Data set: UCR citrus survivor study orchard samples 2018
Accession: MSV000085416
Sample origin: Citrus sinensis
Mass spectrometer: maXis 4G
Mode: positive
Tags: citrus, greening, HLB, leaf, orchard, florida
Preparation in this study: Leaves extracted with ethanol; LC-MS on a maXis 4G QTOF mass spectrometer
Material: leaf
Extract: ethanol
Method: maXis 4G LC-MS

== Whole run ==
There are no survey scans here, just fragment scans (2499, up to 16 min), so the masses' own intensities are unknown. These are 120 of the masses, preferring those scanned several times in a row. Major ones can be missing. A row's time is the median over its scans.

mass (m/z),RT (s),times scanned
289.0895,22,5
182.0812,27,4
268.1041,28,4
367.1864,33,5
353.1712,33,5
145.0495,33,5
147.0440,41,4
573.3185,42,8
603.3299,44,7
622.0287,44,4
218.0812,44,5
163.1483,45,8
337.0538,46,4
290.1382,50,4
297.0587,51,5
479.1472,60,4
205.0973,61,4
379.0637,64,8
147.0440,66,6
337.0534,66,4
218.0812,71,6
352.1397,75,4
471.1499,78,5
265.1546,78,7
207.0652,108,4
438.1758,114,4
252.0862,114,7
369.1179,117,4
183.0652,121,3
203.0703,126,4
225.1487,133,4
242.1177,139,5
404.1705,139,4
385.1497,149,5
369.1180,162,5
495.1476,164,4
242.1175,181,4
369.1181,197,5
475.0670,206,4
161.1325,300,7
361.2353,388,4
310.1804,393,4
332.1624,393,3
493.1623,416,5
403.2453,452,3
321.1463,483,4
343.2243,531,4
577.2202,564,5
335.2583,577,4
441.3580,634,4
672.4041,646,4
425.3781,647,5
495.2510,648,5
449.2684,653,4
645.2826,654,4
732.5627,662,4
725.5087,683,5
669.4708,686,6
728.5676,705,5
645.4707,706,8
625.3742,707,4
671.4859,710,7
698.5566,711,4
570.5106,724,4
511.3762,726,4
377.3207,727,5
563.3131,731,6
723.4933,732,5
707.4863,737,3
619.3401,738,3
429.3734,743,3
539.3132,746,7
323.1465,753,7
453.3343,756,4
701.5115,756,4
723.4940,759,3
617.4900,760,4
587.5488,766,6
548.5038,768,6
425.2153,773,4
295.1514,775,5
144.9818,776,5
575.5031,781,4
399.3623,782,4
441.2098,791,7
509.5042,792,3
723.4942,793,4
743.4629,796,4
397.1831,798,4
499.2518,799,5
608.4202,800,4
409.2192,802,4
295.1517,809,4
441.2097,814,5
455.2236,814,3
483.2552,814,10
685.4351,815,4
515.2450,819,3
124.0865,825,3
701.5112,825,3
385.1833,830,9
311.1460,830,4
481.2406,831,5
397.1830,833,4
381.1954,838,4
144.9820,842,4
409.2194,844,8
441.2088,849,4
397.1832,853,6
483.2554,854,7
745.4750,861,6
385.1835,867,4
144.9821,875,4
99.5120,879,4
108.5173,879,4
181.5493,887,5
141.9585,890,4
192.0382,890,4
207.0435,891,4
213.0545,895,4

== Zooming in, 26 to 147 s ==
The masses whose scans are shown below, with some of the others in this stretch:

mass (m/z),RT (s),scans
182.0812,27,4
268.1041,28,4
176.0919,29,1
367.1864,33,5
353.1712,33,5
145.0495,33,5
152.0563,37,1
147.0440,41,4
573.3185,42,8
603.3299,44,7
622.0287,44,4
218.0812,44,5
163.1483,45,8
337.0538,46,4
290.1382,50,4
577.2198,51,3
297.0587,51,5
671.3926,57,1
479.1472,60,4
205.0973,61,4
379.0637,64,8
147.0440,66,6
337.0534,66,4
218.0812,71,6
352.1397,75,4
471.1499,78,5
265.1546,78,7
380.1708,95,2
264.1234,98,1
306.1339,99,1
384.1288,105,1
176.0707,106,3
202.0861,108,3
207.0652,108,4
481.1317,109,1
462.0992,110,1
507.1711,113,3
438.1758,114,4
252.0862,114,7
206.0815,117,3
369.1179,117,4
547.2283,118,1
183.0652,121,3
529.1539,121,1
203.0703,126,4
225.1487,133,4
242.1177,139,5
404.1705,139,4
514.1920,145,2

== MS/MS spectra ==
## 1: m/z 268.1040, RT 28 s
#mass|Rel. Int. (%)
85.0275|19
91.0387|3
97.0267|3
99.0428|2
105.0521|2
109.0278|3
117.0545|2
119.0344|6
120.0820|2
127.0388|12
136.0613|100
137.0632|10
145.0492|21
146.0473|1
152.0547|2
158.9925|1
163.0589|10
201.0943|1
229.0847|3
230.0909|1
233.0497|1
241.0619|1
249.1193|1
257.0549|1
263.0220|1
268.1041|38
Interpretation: Best formula C10H13N5O4 as [M+H]+; not identified further.
Peak assignments:
m/z 85.0275 C4H5O2+ (C6H9N5O2 lost)
m/z 127.0388 C6H7O3+ (C4H7N5O lost)
m/z 136.0613 C5H6N5+ (C5H8O4 lost)
m/z 145.0492 C6H9O4+ (C4H5N5 lost)
m/z 268.1041 C10H14N5O4+ precursor

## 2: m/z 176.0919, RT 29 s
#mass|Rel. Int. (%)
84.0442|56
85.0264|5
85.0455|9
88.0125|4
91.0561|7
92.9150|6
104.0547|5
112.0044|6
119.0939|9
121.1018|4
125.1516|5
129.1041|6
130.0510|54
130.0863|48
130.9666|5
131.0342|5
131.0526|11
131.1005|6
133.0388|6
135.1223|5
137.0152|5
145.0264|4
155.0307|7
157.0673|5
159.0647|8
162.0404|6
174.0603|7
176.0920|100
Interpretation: C7H14NO4+; most likely C7H13NO4 as [M+H]+. No structure assigned. (p = 0.99).
Peak assignments:
m/z 84.0442 C4H6NO+ (C3H8O3 lost)
m/z 130.0863 C6H12NO2+ (CH2O2 lost)
m/z 131.0342 C5H7O4+ (C2H7N lost)
m/z 159.0647 C7H11O4+ (NH3 lost)
m/z 176.0920 C7H14NO4+ precursor
Candidates for C7H13NO4 [M+H]+, with the chance of each:
Poly(gamma-ethyl L-glutamate), CCOC(=O)CCC(N)C(=O)O: 44%
dimethyl 2-aminopentanedioate, COC(=O)CCC(N)C(=O)OC: 11%
none of these: 45%

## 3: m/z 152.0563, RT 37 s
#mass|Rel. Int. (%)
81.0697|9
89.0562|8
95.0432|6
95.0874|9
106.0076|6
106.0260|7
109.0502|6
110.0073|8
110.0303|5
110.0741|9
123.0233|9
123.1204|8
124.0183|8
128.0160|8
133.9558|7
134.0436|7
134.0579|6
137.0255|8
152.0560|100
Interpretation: Tentative composition C5H6N5O+. This scan alone may not settle the call.

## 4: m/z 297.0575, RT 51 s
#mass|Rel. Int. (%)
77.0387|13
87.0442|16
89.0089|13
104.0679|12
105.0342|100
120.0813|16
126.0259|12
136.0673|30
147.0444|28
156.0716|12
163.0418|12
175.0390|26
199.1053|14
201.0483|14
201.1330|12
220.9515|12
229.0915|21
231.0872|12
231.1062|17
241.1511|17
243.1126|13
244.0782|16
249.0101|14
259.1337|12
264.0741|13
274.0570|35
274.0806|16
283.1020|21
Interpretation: Small ions: 87.0442 C4H7O2+, 77.0387 C6H5+.

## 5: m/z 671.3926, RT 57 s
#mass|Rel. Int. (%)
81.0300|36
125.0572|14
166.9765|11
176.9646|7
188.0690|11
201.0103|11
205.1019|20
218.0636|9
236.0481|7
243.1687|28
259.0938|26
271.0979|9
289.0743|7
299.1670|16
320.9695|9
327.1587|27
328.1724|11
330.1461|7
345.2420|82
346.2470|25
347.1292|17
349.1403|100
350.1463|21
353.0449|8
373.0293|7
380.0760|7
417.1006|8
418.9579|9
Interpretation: Tentative composition C38H51N6O5+. (p = 0.55).
Peak assignments:
m/z 188.0690 C9H8N4O+•
m/z 259.0938 C11H11N6O2+
m/z 271.0979 C17H11N4+
m/z 299.1670 C22H21N+•
m/z 328.1724 C14H24N4O5+•
m/z 345.2420 C22H33O3+
m/z 347.1292 C23H15N4+
m/z 349.1403 C18H17N6O2+

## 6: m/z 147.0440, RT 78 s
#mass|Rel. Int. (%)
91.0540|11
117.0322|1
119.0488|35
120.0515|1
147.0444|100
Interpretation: The ion is C9H7O2+. Possibly formed in the source. (p = 1.00).
Peak assignments:
m/z 91.0540 C7H7+ (C2O2 lost)
m/z 119.0488 C8H7O+ (CO lost)
m/z 147.0444 C9H7O2+ precursor

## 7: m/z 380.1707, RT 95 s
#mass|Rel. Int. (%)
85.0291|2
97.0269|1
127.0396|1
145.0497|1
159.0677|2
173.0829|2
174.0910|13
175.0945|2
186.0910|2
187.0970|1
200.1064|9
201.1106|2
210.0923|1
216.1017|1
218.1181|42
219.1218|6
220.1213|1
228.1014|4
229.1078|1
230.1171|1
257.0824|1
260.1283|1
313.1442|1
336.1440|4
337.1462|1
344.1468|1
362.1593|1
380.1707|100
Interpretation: C19H26NO7+; most likely C19H25NO7 as [M+H]+. No structure assigned. (p = 0.97).
Peak assignments:
m/z 174.0910 C11H12NO+
m/z 200.1064 C13H14NO+ (C6H12O6 lost)
m/z 218.1181 C13H16NO2+ (C6H10O5 lost)
m/z 228.1014 C14H14NO2+ (C5H12O5 lost)
m/z 336.1440 C17H22NO6+ (C2H4O lost)
m/z 380.1707 C19H26NO7+ precursor

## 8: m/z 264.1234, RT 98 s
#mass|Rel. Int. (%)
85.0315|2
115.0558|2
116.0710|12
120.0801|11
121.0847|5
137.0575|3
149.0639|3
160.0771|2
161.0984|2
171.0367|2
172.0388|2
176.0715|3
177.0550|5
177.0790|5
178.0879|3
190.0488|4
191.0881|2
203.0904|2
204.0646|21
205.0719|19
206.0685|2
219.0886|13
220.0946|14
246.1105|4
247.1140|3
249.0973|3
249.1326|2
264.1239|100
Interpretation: C14H18NO4+; most likely C14H17NO4 as [M+H]+. No structure assigned. (p = 0.77).
Peak assignments:
m/z 116.0710 C5H10NO2+ (C9H8O2 lost)
m/z 120.0801 C8H10N+ (C6H8O4 lost)
m/z 177.0550 C10H9O3+ (C4H9NO lost)
m/z 177.0790 C10H11NO2+•
m/z 190.0488 C10H8NO3+ (C4H10O lost)
m/z 204.0646 C11H10NO3+ (C3H8O lost)
m/z 219.0886 C12H13NO3+•
m/z 264.1239 C14H18NO4+ precursor

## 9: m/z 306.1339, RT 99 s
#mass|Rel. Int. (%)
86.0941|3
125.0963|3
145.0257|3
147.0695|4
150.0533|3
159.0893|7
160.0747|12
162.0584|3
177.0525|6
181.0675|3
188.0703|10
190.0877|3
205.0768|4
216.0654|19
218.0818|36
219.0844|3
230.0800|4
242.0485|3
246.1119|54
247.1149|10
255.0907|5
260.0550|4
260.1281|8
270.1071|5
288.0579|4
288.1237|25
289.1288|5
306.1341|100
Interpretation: C16H20NO5+; most likely C16H19NO5 as [M+H]+. No structure assigned. (p = 0.94).
Peak assignments:
m/z 125.0963 C8H13O+ (C8H7NO4 lost)
m/z 160.0747 C10H10NO+ (C6H10O4 lost)
m/z 188.0703 C11H10NO2+ (C5H10O3 lost)
m/z 216.0654 C12H10NO3+ (C4H10O2 lost)
m/z 230.0800 C13H12NO3+ (C3H8O2 lost)
m/z 246.1119 C14H16NO3+ (C2H4O2 lost)
m/z 260.1281 C15H18NO3+ (CH2O2 lost)
m/z 306.1341 C16H20NO5+ precursor
Candidates for C16H19NO5 [M+H]+, with the chance of each:
zanthodioline, COc1cccc2c3c(c(=O)n(C)c12)C(O)C(O)C(C)(C)O3: 6%
COc1cccc2c(=O)c3c(n(C)c12)OC(C(C)(O)CO)C3 (in silico): 5%
COc1c(CC(=O)C(C)(C)O)c(=O)n(C)c2c(O)cccc12 (in silico): 3%
none of these: 86%

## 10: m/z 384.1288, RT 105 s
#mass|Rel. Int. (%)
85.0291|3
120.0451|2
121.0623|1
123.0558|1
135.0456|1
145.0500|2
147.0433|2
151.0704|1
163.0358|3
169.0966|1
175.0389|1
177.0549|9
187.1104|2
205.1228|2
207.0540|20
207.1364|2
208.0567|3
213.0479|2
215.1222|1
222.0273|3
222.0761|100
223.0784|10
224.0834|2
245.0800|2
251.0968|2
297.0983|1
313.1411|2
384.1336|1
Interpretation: C17H22NO9+; most likely C17H21NO9 as [M+H]+. No structure assigned. (p = 0.82).
Peak assignments:
m/z 177.0549 C10H9O3+
m/z 222.0761 C11H12NO4+ (C6H10O5 lost)

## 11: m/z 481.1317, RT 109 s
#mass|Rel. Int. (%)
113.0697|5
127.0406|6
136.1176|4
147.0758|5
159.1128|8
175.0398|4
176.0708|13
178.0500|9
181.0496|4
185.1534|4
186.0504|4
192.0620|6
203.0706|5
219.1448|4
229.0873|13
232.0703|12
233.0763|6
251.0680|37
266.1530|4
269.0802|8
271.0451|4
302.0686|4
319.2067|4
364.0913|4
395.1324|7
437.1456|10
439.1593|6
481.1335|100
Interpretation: Small ions: 159.1128 C7H15N2O2+, 147.0758 C5H11N2O3+.

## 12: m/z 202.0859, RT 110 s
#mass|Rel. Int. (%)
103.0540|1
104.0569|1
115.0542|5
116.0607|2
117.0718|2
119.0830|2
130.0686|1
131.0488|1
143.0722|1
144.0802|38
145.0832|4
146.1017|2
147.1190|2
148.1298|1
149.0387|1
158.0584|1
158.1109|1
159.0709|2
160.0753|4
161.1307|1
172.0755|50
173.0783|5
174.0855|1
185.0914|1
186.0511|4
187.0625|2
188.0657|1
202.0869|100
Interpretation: The ion is C12H12NO2+. (p = 0.99).
Peak assignments:
m/z 115.0542 C9H7+ (C3H5NO2 lost)
m/z 144.0802 C10H10N+ (C2H2O2 lost)
m/z 160.0753 C10H10NO+ (C2H2O lost)
m/z 172.0755 C11H10NO+ (CH2O lost)
m/z 202.0869 C12H12NO2+ precursor

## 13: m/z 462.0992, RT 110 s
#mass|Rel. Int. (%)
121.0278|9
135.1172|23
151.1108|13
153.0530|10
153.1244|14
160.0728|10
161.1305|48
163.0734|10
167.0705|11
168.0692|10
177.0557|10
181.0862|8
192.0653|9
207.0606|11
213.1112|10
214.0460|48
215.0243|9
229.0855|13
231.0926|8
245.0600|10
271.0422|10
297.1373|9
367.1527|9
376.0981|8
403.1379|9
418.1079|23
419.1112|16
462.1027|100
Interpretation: Losses from the precursor: CO2 to 418.1079, C3H2O3 to 376.0981. Small ions: 167.0705 C9H11O3+.

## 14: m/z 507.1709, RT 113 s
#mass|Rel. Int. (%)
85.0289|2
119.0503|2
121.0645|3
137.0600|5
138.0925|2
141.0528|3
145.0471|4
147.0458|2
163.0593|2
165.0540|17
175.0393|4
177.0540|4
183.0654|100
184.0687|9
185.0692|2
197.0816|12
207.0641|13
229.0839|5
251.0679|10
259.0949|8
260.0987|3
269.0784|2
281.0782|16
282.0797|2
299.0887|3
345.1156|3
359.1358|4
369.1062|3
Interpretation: C21H31O14+; most likely C21H30O14 as [M+H]+. No structure assigned. (p = 0.99). Likely class: Organooxygen compounds.
Peak assignments:
m/z 137.0600 C8H9O2+
m/z 165.0540 C9H9O3+
m/z 175.0393 C10H7O3+
m/z 177.0540 C10H9O3+
m/z 183.0654 C9H11O4+
m/z 207.0641 C11H11O4+

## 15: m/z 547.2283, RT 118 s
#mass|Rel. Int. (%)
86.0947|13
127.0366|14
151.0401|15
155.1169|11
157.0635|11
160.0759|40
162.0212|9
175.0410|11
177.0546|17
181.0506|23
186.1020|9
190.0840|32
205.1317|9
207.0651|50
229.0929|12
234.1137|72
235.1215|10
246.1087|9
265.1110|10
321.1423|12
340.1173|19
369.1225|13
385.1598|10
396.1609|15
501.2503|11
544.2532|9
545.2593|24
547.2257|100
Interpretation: Tentative composition C27H35N2O10+. This ion alone may not settle the call.

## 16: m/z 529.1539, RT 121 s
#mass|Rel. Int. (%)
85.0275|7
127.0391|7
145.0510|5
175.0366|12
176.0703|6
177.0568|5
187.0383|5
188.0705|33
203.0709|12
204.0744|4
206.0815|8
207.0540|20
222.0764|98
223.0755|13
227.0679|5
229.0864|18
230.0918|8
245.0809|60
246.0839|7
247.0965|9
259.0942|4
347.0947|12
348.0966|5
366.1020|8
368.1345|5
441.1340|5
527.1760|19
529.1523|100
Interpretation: Tentative composition C21H30NaO14+. This ion alone may not settle the call.

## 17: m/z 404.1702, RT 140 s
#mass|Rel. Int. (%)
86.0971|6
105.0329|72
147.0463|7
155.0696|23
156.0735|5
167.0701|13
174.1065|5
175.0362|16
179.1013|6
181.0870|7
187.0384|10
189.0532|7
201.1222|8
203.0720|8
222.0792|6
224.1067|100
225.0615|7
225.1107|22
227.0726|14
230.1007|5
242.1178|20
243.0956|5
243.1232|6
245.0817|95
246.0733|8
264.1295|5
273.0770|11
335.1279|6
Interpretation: C21H26NO7+; most likely C21H25NO7 as [M+H]+. No structure assigned. (p = 0.94).
Peak assignments:
m/z 86.0971 C5H12N+
m/z 105.0329 C7H5O+
m/z 155.0696 C8H11O3+
m/z 167.0701 C9H11O3+
m/z 187.0384 C11H7O3+
m/z 224.1067 C15H14NO+ (C6H12O6 lost)
m/z 242.1178 C15H16NO2+ (C6H10O5 lost)
m/z 273.0770 C18H11NO2+•
Candidates for C21H25NO7 [M+H]+, with the chance of each:
O=C(NCC(OC1OC(CO)C(O)C(O)C1O)c1ccccc1)c1ccccc1: 49%
none of these: 51%

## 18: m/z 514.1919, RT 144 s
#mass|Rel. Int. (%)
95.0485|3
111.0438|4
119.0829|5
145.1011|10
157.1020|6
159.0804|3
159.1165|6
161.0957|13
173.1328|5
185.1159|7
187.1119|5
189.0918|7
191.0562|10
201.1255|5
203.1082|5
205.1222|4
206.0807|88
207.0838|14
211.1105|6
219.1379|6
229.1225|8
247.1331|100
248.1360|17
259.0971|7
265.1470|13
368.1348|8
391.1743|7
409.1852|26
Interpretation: Tentative composition C23H32NO12+. (p = 0.58).
Peak assignments:
m/z 145.1011 C11H13+
m/z 159.1165 C12H15+
m/z 161.0957 C11H13O+
m/z 173.1328 C13H17+
m/z 185.1159 C10H17O3+
m/z 187.1119 C13H15O+
m/z 206.0807 C11H12NO3+
m/z 211.1105 C15H15O+
m/z 219.1379 C14H19O2+
m/z 229.1225 C15H17O2+
m/z 247.1331 C15H19O3+
m/z 391.1743 C21H27O7+ (C2H5NO5 lost)
m/z 409.1852 C21H29O8+ (C2H3NO4 lost)

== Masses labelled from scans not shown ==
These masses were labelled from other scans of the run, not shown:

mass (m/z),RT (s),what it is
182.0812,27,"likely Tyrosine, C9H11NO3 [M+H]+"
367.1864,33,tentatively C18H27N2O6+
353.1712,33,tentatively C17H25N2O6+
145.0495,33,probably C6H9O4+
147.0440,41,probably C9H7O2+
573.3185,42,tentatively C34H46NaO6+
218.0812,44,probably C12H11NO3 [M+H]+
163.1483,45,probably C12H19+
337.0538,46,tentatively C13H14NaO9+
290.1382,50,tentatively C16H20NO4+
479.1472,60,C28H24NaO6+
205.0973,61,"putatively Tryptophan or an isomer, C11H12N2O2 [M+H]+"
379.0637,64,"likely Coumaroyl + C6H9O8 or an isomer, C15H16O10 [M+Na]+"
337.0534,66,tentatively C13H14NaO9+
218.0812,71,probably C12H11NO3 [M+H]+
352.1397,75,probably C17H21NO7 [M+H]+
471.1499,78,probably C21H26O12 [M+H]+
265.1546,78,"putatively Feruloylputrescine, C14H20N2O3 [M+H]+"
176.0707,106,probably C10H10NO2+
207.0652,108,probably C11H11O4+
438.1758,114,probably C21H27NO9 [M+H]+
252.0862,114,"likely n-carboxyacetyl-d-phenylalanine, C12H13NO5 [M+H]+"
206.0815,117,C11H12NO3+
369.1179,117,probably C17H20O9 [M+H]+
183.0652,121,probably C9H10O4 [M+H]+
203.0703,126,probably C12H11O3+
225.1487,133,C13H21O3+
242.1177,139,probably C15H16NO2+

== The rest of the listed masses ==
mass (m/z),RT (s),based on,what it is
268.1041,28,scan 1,probably C10H13N5O4 [M+H]+
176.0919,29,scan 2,probably C7H13NO4 [M+H]+
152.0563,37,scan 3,tentatively C5H6N5O+
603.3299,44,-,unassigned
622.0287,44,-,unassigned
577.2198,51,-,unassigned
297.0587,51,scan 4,unassigned
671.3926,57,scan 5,tentatively C38H51N6O5+
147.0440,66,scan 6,C9H7O2+
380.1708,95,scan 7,probably C19H25NO7 [M+H]+
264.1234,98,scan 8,probably C14H17NO4 [M+H]+
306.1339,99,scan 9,probably C16H19NO5 [M+H]+
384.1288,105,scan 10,probably C17H21NO9 [M+H]+
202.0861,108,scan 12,C12H12NO2+
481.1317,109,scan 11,unassigned
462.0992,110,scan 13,unassigned
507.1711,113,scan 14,probably C21H30O14 [M+H]+
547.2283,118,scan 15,tentatively C27H35N2O10+
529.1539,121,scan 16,tentatively C21H30NaO14+
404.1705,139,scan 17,probably C21H25NO7 [M+H]+
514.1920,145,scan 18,tentatively C23H32NO12+